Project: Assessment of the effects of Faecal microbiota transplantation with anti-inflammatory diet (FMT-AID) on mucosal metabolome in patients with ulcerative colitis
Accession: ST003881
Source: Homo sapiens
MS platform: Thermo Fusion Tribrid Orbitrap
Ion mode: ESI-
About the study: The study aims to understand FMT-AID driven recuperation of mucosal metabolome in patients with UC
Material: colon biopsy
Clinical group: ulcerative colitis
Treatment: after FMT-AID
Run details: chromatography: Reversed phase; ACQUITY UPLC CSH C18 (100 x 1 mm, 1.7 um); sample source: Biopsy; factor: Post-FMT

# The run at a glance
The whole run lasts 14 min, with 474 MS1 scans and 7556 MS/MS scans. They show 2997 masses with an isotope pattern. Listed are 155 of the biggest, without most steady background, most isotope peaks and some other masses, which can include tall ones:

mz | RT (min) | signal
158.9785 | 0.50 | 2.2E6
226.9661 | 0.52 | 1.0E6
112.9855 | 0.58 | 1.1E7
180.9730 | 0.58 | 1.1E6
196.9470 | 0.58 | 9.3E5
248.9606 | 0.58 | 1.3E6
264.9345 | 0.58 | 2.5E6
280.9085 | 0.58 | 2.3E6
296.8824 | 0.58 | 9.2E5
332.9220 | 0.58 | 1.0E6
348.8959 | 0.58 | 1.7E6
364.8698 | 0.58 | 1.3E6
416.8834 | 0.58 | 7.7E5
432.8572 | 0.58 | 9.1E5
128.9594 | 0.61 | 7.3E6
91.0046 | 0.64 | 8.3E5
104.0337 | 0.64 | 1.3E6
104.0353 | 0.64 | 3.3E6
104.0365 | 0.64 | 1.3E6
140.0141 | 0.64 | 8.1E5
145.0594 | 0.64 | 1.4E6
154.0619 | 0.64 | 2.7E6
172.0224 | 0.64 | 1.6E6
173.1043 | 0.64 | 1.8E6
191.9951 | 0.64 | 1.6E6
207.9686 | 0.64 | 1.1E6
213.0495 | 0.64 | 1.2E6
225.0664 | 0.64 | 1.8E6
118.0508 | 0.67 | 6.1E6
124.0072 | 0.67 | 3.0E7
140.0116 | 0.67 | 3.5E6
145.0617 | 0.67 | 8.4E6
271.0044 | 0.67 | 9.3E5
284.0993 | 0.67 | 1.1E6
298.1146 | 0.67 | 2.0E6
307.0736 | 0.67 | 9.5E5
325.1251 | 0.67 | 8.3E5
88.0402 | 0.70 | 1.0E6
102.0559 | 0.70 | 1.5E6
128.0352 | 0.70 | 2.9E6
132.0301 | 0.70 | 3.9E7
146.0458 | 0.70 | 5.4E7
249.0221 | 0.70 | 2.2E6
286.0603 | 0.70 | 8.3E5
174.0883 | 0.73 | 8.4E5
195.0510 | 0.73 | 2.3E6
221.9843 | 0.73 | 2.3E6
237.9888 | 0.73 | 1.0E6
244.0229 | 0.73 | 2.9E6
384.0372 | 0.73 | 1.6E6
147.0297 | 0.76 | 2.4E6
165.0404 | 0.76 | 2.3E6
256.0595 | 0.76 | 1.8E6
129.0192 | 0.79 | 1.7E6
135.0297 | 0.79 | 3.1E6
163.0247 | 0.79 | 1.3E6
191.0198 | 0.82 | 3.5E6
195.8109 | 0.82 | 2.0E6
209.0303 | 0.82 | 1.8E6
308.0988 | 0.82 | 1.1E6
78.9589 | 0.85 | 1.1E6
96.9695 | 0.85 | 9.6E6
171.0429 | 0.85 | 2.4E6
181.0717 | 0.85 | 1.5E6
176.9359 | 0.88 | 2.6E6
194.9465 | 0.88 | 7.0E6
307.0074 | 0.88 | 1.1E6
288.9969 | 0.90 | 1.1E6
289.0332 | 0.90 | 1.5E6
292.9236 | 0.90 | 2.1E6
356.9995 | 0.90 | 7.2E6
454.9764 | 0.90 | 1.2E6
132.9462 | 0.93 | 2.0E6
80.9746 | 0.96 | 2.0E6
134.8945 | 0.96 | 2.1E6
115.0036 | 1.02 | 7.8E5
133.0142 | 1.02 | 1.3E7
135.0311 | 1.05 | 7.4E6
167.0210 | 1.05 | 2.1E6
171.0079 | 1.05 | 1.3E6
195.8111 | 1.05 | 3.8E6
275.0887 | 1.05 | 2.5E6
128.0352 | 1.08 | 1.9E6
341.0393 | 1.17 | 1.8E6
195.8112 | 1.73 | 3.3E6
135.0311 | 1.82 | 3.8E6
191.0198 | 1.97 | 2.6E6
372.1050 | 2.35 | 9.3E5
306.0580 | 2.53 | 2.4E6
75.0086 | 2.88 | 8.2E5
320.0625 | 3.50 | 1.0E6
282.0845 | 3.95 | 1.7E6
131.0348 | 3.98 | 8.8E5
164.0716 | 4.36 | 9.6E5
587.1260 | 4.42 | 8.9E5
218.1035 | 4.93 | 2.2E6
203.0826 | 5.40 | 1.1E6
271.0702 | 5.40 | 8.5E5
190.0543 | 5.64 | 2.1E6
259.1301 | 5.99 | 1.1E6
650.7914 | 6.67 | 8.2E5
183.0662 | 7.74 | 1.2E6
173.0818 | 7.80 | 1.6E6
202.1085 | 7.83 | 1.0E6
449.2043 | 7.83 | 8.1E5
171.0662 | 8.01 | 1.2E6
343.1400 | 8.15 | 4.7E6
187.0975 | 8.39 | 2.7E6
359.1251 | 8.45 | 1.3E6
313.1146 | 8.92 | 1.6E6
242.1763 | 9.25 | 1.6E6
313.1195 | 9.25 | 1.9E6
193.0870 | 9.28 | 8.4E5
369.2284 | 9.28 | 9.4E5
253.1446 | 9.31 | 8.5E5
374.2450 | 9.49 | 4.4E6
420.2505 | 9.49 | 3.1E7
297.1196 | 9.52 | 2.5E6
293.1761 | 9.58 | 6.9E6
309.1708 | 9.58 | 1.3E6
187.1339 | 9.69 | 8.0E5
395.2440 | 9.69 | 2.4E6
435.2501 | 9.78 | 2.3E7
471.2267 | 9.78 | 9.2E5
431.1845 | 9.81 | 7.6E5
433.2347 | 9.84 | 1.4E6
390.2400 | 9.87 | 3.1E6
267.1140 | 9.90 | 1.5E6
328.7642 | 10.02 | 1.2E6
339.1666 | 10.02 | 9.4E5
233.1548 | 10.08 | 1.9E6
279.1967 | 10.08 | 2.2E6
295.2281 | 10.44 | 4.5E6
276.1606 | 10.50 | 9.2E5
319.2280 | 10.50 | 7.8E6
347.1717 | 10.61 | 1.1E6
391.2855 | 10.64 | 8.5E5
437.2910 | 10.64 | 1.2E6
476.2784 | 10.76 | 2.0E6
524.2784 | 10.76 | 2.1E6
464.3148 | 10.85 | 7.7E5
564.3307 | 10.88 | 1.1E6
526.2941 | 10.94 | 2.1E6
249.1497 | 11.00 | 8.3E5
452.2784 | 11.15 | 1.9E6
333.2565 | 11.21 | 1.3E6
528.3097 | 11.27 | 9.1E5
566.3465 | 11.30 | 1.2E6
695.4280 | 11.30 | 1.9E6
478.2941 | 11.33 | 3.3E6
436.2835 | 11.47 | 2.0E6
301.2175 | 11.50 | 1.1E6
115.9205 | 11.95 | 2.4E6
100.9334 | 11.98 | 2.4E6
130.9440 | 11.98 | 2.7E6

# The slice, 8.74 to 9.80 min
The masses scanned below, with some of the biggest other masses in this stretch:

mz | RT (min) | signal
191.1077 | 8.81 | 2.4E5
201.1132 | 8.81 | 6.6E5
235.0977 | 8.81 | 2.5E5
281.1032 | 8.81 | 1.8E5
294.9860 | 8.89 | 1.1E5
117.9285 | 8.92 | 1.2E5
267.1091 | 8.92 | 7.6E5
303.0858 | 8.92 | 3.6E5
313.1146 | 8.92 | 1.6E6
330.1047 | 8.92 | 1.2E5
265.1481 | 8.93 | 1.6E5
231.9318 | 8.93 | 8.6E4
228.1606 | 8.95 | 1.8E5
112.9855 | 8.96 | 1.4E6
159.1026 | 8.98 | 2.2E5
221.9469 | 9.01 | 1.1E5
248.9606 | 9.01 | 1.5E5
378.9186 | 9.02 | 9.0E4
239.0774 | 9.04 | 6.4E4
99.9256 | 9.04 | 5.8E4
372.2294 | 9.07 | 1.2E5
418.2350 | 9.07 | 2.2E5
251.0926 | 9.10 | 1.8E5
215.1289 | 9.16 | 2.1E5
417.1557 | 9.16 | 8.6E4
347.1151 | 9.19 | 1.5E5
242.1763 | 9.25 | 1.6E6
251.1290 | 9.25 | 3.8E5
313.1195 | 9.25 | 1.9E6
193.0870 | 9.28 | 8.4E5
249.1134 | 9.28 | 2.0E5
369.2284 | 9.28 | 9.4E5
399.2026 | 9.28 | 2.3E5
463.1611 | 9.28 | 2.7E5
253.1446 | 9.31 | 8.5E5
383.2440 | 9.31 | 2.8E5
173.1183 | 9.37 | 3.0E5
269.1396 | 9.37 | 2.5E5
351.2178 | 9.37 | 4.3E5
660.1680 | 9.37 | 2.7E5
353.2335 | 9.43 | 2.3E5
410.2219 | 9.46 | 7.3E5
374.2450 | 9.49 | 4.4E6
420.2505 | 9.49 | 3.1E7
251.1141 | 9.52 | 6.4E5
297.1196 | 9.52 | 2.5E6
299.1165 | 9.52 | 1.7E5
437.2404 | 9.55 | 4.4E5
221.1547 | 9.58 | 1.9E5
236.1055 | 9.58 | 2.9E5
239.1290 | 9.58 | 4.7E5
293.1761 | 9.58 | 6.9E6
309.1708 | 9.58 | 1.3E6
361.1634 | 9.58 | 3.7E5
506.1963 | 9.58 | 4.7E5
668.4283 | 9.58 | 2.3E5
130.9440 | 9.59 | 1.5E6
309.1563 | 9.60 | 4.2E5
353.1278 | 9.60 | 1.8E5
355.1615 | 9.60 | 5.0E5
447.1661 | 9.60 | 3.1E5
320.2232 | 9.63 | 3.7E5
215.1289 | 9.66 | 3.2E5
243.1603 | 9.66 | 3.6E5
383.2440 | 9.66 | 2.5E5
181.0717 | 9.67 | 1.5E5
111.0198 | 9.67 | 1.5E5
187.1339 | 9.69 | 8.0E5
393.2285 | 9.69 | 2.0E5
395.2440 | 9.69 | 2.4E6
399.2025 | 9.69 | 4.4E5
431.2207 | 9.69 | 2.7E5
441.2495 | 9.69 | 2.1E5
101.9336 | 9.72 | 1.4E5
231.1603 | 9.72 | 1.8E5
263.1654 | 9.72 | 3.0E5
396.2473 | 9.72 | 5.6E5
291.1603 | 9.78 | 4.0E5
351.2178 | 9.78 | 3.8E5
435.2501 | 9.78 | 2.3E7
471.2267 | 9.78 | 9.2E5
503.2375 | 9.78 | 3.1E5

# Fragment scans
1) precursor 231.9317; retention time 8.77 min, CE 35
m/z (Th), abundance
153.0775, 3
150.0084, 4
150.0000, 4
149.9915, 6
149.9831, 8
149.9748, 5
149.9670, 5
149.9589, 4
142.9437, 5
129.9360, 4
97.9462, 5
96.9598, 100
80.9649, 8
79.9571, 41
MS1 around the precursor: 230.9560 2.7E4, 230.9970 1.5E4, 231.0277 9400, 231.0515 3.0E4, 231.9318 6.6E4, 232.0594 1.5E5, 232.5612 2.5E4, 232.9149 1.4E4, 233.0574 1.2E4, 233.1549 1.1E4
Reads as inorganic or metal-containing ion. (p = 0.80) The spectrum may be mixed.

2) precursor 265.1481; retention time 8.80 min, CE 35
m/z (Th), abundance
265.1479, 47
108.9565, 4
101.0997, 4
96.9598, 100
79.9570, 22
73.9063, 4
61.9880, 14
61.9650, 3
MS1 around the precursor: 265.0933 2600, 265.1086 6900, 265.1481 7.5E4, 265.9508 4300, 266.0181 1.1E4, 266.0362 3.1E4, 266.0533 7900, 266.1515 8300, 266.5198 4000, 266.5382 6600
Composition C12H25O4S-; not identified further. (p = 1.00) Class: Organic sulfuric acids and derivatives.

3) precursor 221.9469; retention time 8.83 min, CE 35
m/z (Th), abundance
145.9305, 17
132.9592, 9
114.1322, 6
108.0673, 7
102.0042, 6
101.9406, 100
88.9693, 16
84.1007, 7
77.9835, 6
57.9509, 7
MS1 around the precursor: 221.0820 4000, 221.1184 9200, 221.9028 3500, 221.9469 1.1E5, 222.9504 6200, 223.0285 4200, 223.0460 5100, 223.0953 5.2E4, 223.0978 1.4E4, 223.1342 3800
Reads as inorganic or metal-containing ion. (p = 0.80)

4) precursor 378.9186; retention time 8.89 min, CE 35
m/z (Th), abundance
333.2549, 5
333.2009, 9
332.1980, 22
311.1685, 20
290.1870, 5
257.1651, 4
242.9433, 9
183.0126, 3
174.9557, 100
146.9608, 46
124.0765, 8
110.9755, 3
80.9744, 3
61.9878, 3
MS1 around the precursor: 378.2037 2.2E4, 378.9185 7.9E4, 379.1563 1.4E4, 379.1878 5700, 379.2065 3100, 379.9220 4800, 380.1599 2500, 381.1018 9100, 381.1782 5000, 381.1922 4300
Reads as inorganic or metal-containing ion. (p = 0.80)

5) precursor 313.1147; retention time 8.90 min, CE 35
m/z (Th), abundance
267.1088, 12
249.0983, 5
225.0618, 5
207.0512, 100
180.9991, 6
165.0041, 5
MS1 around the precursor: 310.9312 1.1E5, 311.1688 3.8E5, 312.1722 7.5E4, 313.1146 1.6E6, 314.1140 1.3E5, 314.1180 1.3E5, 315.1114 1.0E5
Formula candidates: C12H25O5S2- 0.09. Precursor loses CH2O2 to 267.1088.

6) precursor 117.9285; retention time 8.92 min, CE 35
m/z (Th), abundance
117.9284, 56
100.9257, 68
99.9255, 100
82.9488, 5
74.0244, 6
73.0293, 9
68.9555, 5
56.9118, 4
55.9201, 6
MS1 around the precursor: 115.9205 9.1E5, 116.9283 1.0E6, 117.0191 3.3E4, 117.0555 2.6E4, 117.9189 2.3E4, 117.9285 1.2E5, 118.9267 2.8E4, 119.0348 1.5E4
Reads as inorganic or metal-containing ion. (p = 0.80)

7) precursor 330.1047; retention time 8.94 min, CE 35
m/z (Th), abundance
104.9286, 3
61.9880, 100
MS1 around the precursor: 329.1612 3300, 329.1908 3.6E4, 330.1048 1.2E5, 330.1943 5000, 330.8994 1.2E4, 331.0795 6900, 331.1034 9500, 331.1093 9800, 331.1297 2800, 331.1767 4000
Formula candidates: C10H20NO11- 0.39; C13H21N3O3PS- 0.10.

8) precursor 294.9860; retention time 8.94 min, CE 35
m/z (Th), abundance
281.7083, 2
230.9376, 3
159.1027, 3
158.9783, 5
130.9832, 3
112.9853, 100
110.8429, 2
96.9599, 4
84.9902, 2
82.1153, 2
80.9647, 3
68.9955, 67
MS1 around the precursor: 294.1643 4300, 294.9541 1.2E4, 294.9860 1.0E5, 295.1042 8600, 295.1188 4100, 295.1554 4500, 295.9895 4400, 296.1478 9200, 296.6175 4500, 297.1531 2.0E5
Reads as inorganic or metal-containing ion. (p = 0.80)

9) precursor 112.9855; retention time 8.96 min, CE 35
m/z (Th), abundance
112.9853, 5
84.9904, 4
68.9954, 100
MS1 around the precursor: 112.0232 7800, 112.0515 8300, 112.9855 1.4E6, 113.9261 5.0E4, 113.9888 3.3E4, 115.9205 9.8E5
[M-H]- of C2HF3O2, probably Trifluoroacetic acid, O=C(O)C(F)(F)F. (p = 0.81).
Chance of each structure for C2HF3O2 [M-H]-:
  Trifluoroacetic acid, O=C(O)C(F)(F)F (0.81)
  other (0.19)

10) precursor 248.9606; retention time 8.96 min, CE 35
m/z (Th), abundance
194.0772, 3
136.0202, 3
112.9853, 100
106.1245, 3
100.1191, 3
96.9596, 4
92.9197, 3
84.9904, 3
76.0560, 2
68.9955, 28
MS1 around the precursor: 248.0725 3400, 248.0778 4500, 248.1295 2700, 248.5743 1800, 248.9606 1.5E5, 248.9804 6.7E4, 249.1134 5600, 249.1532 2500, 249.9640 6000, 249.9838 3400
Reads as inorganic or metal-containing ion. (p = 0.80)

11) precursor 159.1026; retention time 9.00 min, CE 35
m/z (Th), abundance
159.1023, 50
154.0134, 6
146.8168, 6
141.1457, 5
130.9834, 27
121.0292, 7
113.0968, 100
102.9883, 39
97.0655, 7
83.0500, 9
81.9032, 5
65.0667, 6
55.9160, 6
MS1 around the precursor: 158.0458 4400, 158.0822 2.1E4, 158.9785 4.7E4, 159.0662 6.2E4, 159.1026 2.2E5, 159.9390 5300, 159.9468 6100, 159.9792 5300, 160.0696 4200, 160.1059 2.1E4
Fragments: 113.0968 C7H13O-, 97.0655 C6H9O-, 83.0500 C5H7O-. Tentative composition C8H15O3-. (p = 0.80)

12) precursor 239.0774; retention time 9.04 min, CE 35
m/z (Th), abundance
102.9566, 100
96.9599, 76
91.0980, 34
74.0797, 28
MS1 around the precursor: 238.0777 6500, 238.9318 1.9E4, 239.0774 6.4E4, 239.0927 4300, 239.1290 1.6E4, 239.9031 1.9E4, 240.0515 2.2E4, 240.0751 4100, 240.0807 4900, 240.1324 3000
Tentative composition C8H15O8-. Much of the strong signal is not assigned to this ion.

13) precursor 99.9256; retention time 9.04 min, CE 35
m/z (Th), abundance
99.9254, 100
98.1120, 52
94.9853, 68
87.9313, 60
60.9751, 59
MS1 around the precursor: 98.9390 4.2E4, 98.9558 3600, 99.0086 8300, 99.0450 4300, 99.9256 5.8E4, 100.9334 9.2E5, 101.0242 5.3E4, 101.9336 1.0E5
Reads as inorganic or metal-containing ion. (p = 0.65)

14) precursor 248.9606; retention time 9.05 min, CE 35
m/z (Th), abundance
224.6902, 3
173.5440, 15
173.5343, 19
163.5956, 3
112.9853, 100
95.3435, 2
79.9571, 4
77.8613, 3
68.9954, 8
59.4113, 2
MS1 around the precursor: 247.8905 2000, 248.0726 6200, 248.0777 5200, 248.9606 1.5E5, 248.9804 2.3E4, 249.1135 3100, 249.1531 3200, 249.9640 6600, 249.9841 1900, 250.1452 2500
Reads as inorganic or metal-containing ion. A better scan would help confirm this. (p = 0.78)

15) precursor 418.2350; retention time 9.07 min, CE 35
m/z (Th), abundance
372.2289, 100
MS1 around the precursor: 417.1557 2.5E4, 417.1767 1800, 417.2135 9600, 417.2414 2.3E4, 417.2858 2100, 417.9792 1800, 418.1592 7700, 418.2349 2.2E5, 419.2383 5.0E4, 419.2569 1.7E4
Tentative composition C22H32N3O5-. A better scan would help confirm this. (p = 0.86)

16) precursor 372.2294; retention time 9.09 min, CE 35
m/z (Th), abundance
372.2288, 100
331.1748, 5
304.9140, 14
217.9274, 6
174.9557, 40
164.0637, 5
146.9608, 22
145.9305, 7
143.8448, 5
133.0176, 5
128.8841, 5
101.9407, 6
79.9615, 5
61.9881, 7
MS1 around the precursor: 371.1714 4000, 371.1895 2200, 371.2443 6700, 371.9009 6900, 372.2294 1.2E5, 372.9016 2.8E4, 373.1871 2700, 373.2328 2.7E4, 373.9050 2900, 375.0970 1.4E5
Appears at about the same time as scan 15, which has this ion among its fragments, so it may be a piece formed before the scan. Going by this scan only: Tentative composition C21H30N3O3-. This ion alone may not settle the call.

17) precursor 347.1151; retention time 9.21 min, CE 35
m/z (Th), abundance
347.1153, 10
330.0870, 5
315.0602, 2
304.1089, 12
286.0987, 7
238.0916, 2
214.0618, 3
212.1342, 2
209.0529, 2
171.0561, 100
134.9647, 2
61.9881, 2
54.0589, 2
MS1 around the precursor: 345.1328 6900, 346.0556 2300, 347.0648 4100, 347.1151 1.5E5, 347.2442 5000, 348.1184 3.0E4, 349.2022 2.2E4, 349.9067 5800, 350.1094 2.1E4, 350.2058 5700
Peaks explained: 330.0870 C19H12N3O3-, 304.1089 C18H14N3O2-, 286.0987 C18H12N3O-, 171.0561 C10H7N2O-. Likely formula C19H16N4O3 ([M-H]-, ion C19H15N4O3-). (p = 0.80)

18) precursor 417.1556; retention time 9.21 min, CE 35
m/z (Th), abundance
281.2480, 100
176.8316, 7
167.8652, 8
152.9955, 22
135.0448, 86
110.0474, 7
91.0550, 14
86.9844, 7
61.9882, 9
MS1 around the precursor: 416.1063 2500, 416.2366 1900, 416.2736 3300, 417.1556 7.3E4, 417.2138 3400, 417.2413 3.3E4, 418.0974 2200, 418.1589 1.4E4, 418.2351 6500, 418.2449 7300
Assigned product ions: 135.0448 C8H7O2-, 91.0550 C7H7-. Tentative composition C22H25O8-. Much of the strong signal is not assigned to this ion.

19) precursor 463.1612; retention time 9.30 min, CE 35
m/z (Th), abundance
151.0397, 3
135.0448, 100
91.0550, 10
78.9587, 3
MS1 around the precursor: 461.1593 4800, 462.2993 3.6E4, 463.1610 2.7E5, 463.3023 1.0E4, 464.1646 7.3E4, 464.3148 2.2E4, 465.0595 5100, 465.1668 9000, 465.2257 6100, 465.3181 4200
Fragment formulas: 135.0448 C8H7O2-, 91.0550 C7H7-. Composition C23H27O10-; not identified further. (p = 0.96) Class: Benzene and substituted derivatives.

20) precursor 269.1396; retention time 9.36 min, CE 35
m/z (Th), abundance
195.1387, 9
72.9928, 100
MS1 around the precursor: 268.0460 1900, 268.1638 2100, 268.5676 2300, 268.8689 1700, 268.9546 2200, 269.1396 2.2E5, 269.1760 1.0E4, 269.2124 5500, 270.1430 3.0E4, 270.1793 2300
Fragment formulas: 195.1387 C12H19O2-, 72.9928 C2HO3-. Likely formula C14H22O5 ([M-H]-, ion C14H21O5-). (p = 0.99).
Chance of each structure for C14H22O5 [M-H]-:
  O=C(O)C(O)C(C(=O)O)C12CCCCC1CCCC2 (0.25)
  other (0.75)

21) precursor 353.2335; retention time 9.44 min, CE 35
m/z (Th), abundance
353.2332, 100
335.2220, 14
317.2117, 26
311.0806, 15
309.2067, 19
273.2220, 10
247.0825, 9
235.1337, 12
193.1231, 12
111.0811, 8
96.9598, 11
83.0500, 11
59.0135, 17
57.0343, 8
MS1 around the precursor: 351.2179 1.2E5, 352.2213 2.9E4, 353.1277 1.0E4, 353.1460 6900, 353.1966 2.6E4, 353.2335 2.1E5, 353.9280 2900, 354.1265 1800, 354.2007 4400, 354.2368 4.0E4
Peaks explained: 335.2220 C20H31O4-, 317.2117 C20H29O3-, 309.2067 C18H29O4-, 235.1337 C14H19O3-, 193.1231 C12H17O2-, 59.0135 C2H3O2-. Composition C20H33O5-; not identified further. (p = 1.00)

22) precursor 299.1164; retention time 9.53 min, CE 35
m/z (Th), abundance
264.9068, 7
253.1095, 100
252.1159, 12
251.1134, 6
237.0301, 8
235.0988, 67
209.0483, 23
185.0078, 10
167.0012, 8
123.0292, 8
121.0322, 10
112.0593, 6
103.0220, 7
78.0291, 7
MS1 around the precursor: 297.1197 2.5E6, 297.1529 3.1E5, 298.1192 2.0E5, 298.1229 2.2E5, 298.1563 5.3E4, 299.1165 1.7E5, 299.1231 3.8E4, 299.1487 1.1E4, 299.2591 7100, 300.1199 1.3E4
Precursor loses CH2O2 to 253.1095, CH2O2 + H2O to 235.0988.

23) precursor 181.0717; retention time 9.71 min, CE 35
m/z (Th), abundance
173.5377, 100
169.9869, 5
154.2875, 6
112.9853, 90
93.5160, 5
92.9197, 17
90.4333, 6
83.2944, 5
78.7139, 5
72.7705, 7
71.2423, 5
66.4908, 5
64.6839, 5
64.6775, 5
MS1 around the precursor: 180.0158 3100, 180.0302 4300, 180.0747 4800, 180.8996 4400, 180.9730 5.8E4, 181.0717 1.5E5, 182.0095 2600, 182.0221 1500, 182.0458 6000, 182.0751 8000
Tentative composition C6H13O6-. A better scan would help confirm this. Much of the strong signal is not assigned to this ion.

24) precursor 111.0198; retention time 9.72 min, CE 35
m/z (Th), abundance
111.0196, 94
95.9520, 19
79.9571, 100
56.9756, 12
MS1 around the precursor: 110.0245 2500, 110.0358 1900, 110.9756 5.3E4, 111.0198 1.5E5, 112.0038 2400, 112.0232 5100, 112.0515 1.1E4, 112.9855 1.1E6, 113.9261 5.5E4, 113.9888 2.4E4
Reads as inorganic or metal-containing ion. A better scan would help confirm this. (p = 0.78)

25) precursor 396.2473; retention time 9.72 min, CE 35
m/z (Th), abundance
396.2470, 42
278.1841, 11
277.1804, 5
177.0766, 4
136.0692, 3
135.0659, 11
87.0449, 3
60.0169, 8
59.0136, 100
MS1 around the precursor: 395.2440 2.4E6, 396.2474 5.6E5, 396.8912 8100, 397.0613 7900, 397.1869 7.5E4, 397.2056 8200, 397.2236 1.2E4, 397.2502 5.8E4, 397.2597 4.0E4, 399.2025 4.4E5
Tentatively CC(C)(C)c1cc(CCC(=O)OCC(CO)(CO)CO)cc(C(C)(C)C)c1O (C22H36O6, [M-H]-). What was isolated is the M+1 isotope of that ion. (p = 0.68)

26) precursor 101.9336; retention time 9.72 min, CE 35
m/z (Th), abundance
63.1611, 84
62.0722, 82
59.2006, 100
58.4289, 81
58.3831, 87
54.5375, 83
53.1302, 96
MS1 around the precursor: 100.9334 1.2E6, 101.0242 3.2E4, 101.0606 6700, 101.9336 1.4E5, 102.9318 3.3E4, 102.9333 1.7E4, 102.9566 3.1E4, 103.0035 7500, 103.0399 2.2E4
Reads as inorganic or metal-containing ion. A better scan would help confirm this. (p = 0.78)

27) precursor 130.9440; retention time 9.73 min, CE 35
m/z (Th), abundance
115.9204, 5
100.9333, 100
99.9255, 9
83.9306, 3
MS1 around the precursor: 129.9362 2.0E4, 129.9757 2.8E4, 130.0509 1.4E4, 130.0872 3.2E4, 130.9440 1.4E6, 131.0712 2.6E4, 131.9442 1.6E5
Reads as inorganic or metal-containing ion. (p = 0.80)

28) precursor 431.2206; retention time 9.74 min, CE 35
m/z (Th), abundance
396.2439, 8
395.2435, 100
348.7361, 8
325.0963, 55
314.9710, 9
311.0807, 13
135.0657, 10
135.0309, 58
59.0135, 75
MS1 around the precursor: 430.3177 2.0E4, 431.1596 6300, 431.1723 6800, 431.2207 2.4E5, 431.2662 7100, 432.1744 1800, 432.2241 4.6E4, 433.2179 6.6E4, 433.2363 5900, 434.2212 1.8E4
Tentatively CC(C)(C)c1cc(CCC(=O)OCC(CO)(CO)CO)cc(C(C)(C)C)c1O (C22H36O6, [M+Cl]-). This ion alone may not settle the call. (p = 0.68)

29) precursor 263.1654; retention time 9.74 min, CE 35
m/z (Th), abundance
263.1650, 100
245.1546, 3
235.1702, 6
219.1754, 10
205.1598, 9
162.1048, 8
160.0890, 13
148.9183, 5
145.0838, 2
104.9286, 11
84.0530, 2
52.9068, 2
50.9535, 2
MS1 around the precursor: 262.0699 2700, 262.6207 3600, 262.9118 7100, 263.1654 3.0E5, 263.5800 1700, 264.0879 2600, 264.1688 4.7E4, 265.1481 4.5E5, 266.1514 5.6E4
Assigned ions: 219.1754 C15H23O-, 205.1598 C14H21O-. Likely formula C16H24O3 ([M-H]-, ion C16H23O3-). (p = 0.94).
Chance of each structure for C16H24O3 [M-H]-:
  2-(3,5-ditert-butyl-4-hydroxyphenyl)acetic acid, CC(C)(C)c1cc(CC(=O)O)cc(C(C)(C)C)c1O (0.19)
  (3,5-ditert-butylphenyl)methyl hydrogen carbonate, CC(C)(C)c1cc(COC(=O)O)cc(C(C)(C)C)c1 (0.03)
  other (0.78)

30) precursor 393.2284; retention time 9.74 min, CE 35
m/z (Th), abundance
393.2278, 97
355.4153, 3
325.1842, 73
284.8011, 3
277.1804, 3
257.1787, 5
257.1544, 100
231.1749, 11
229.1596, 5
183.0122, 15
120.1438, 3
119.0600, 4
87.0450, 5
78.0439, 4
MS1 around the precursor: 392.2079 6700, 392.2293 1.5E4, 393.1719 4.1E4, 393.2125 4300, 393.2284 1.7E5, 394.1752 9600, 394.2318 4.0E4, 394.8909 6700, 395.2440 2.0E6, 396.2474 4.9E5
Assigned product ions: 257.1544 C17H21O2-, 231.1749 C16H23O-, 229.1596 C16H21O-, 87.0450 C4H7O2-. Likely formula C22H34O6 ([M-H]-, ion C22H33O6-). (p = 0.74).
Chance of each structure for C22H34O6 [M-H]-:
  CC(C)(C)c1cc(C=CC(=O)OCC(CO)(CO)CO)cc(C(C)(C)C)c1O (in silico) (0.20)
  other (0.80)

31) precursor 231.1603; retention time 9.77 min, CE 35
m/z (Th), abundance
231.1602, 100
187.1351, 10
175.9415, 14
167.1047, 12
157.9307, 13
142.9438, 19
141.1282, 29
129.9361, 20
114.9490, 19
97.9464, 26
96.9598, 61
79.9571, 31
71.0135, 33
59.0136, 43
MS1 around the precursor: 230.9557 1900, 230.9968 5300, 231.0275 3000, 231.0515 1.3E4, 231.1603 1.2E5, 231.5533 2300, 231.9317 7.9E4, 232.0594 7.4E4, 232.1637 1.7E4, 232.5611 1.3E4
Tentative composition C12H23O4-. Much of the strong signal is not assigned to this ion.

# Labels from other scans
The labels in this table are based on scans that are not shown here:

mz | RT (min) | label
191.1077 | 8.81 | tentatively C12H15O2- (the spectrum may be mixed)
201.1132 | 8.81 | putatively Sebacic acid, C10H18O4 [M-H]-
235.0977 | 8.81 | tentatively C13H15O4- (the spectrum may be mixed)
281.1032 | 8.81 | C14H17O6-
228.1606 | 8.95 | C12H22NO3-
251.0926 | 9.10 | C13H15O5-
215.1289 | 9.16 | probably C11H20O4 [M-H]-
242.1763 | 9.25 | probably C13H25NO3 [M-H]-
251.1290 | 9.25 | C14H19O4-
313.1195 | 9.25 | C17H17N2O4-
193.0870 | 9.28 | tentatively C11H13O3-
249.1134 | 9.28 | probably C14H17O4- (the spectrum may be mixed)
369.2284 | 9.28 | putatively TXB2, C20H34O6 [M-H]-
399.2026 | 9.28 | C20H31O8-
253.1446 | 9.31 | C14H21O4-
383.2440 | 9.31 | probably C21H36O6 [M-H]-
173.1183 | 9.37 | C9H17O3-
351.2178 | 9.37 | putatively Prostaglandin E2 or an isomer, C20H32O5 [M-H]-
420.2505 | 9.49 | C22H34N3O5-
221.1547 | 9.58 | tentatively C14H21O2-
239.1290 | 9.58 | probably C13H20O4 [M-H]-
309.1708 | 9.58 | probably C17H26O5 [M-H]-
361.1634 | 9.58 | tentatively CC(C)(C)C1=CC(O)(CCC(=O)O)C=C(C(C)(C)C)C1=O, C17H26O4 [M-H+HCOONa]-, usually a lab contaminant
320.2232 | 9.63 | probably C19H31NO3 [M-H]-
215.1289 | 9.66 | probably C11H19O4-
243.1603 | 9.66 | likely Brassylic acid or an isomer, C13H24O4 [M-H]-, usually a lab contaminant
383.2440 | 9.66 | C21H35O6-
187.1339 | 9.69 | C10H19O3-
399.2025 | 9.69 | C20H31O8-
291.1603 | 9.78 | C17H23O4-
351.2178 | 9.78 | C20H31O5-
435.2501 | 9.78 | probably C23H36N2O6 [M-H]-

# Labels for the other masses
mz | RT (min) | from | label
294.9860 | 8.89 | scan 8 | probably an inorganic or metal-containing ion
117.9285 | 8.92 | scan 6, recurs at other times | probably an inorganic or metal-containing ion (perhaps background, or a peak's tail)
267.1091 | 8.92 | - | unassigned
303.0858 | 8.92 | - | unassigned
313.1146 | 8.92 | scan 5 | unassigned
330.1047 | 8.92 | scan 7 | unassigned
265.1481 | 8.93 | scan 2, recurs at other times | C12H25O4S- (perhaps background, or a peak's tail)
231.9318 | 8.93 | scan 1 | probably an inorganic or metal-containing ion
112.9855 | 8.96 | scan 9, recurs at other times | likely Trifluoroacetic acid, C2HF3O2 [M-H]-, usually a lab contaminant (perhaps background, or a peak's tail)
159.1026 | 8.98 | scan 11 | tentatively C8H15O3-
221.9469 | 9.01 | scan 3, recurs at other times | probably an inorganic or metal-containing ion (perhaps background, or a peak's tail)
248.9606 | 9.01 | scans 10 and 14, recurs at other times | probably an inorganic or metal-containing ion (perhaps background, or a peak's tail)
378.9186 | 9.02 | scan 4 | probably an inorganic or metal-containing ion
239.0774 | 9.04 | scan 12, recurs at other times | tentatively C8H15O8- (the spectrum may be mixed) (perhaps background, or a peak's tail)
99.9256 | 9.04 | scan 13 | probably an inorganic or metal-containing ion
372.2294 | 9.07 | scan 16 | tentatively C21H30N3O3-
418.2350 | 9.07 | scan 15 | tentatively C22H32N3O5-
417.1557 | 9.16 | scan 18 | tentatively C22H25O8- (the spectrum may be mixed)
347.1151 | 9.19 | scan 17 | probably C19H16N4O3 [M-H]-
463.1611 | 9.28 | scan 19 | C23H27O10-
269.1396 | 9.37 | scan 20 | probably C14H22O5 [M-H]-
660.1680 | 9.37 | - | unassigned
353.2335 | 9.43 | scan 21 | C20H33O5-
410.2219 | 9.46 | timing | probably [M+Cl]- of the molecule that gives 420.2505 (C21H33N3O3)
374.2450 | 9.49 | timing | probably [M-H]- of the molecule that gives 420.2505 (C21H33N3O3)
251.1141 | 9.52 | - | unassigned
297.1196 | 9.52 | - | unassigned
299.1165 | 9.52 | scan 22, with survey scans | probably an isotope peak of 297.1196
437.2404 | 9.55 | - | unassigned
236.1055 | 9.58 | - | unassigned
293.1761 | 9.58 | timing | probably [M-H]- of the molecule that gives 361.1634 (tentatively CC(C)(C)C1=CC(O)(CCC(=O)O)C=C(C(C)(C)C)C1=O), usually a lab contaminant
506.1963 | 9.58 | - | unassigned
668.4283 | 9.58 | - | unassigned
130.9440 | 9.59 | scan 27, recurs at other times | probably an inorganic or metal-containing ion (perhaps background, or a peak's tail)
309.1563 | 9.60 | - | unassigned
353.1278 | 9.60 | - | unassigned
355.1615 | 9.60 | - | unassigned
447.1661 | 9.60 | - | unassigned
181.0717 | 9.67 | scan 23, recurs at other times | tentatively C6H13O6- (the spectrum may be mixed) (perhaps background, or a peak's tail)
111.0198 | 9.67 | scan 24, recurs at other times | probably an inorganic or metal-containing ion (perhaps background, or a peak's tail)
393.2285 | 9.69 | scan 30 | probably C22H34O6 [M-H]-
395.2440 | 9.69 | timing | probably [M-H]- of the molecule that gives 431.2207 (C22H36O6), usually a lab contaminant
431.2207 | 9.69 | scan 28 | tentatively CC(C)(C)c1cc(CCC(=O)OCC(CO)(CO)CO)cc(C(C)(C)C)c1O, C22H36O6 [M+Cl]-, usually a lab contaminant
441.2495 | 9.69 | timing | probably [M+HCOO]- of the molecule that gives 431.2207 (C22H36O6), usually a lab contaminant
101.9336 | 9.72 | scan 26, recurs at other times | probably an inorganic or metal-containing ion (perhaps background, or a peak's tail)
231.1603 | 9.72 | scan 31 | tentatively C12H23O4- (the spectrum may be mixed)
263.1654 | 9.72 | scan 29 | probably C16H24O3 [M-H]-
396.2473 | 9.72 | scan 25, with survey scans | probably an isotope peak of 395.2440
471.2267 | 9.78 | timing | probably [M+Cl]- of the molecule that gives 435.2501 (C23H36N2O6)
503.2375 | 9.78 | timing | probably [M-H+HCOONa]- of the molecule that gives 435.2501 (C23H36N2O6)

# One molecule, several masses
- At 9.49 min, 3 masses probably come from one molecule, C21H33N3O3: 420.2505 [M+HCOO]-, 374.2450 [M-H]- and 410.2219 [M+Cl]-.
- At 9.58 min, 2 masses probably come from one molecule, tentatively CC(C)(C)C1=CC(O)(CCC(=O)O)C=C(C(C)(C)C)C1=O (C17H26O4), usually a lab contaminant: 361.1634 [M-H+HCOONa]- and 293.1761 [M-H]-.
- At 9.69 min, 3 masses probably come from one molecule, tentatively CC(C)(C)c1cc(CCC(=O)OCC(CO)(CO)CO)cc(C(C)(C)C)c1O (C22H36O6), usually a lab contaminant: 431.2207 [M+Cl]-, 395.2440 [M-H]- and 441.2495 [M+HCOO]-.
- At 9.78 min, 3 masses probably come from one molecule, C23H36N2O6: 435.2501 [M-H]-, 471.2267 [M+Cl]- and 503.2375 [M-H+HCOONa]-.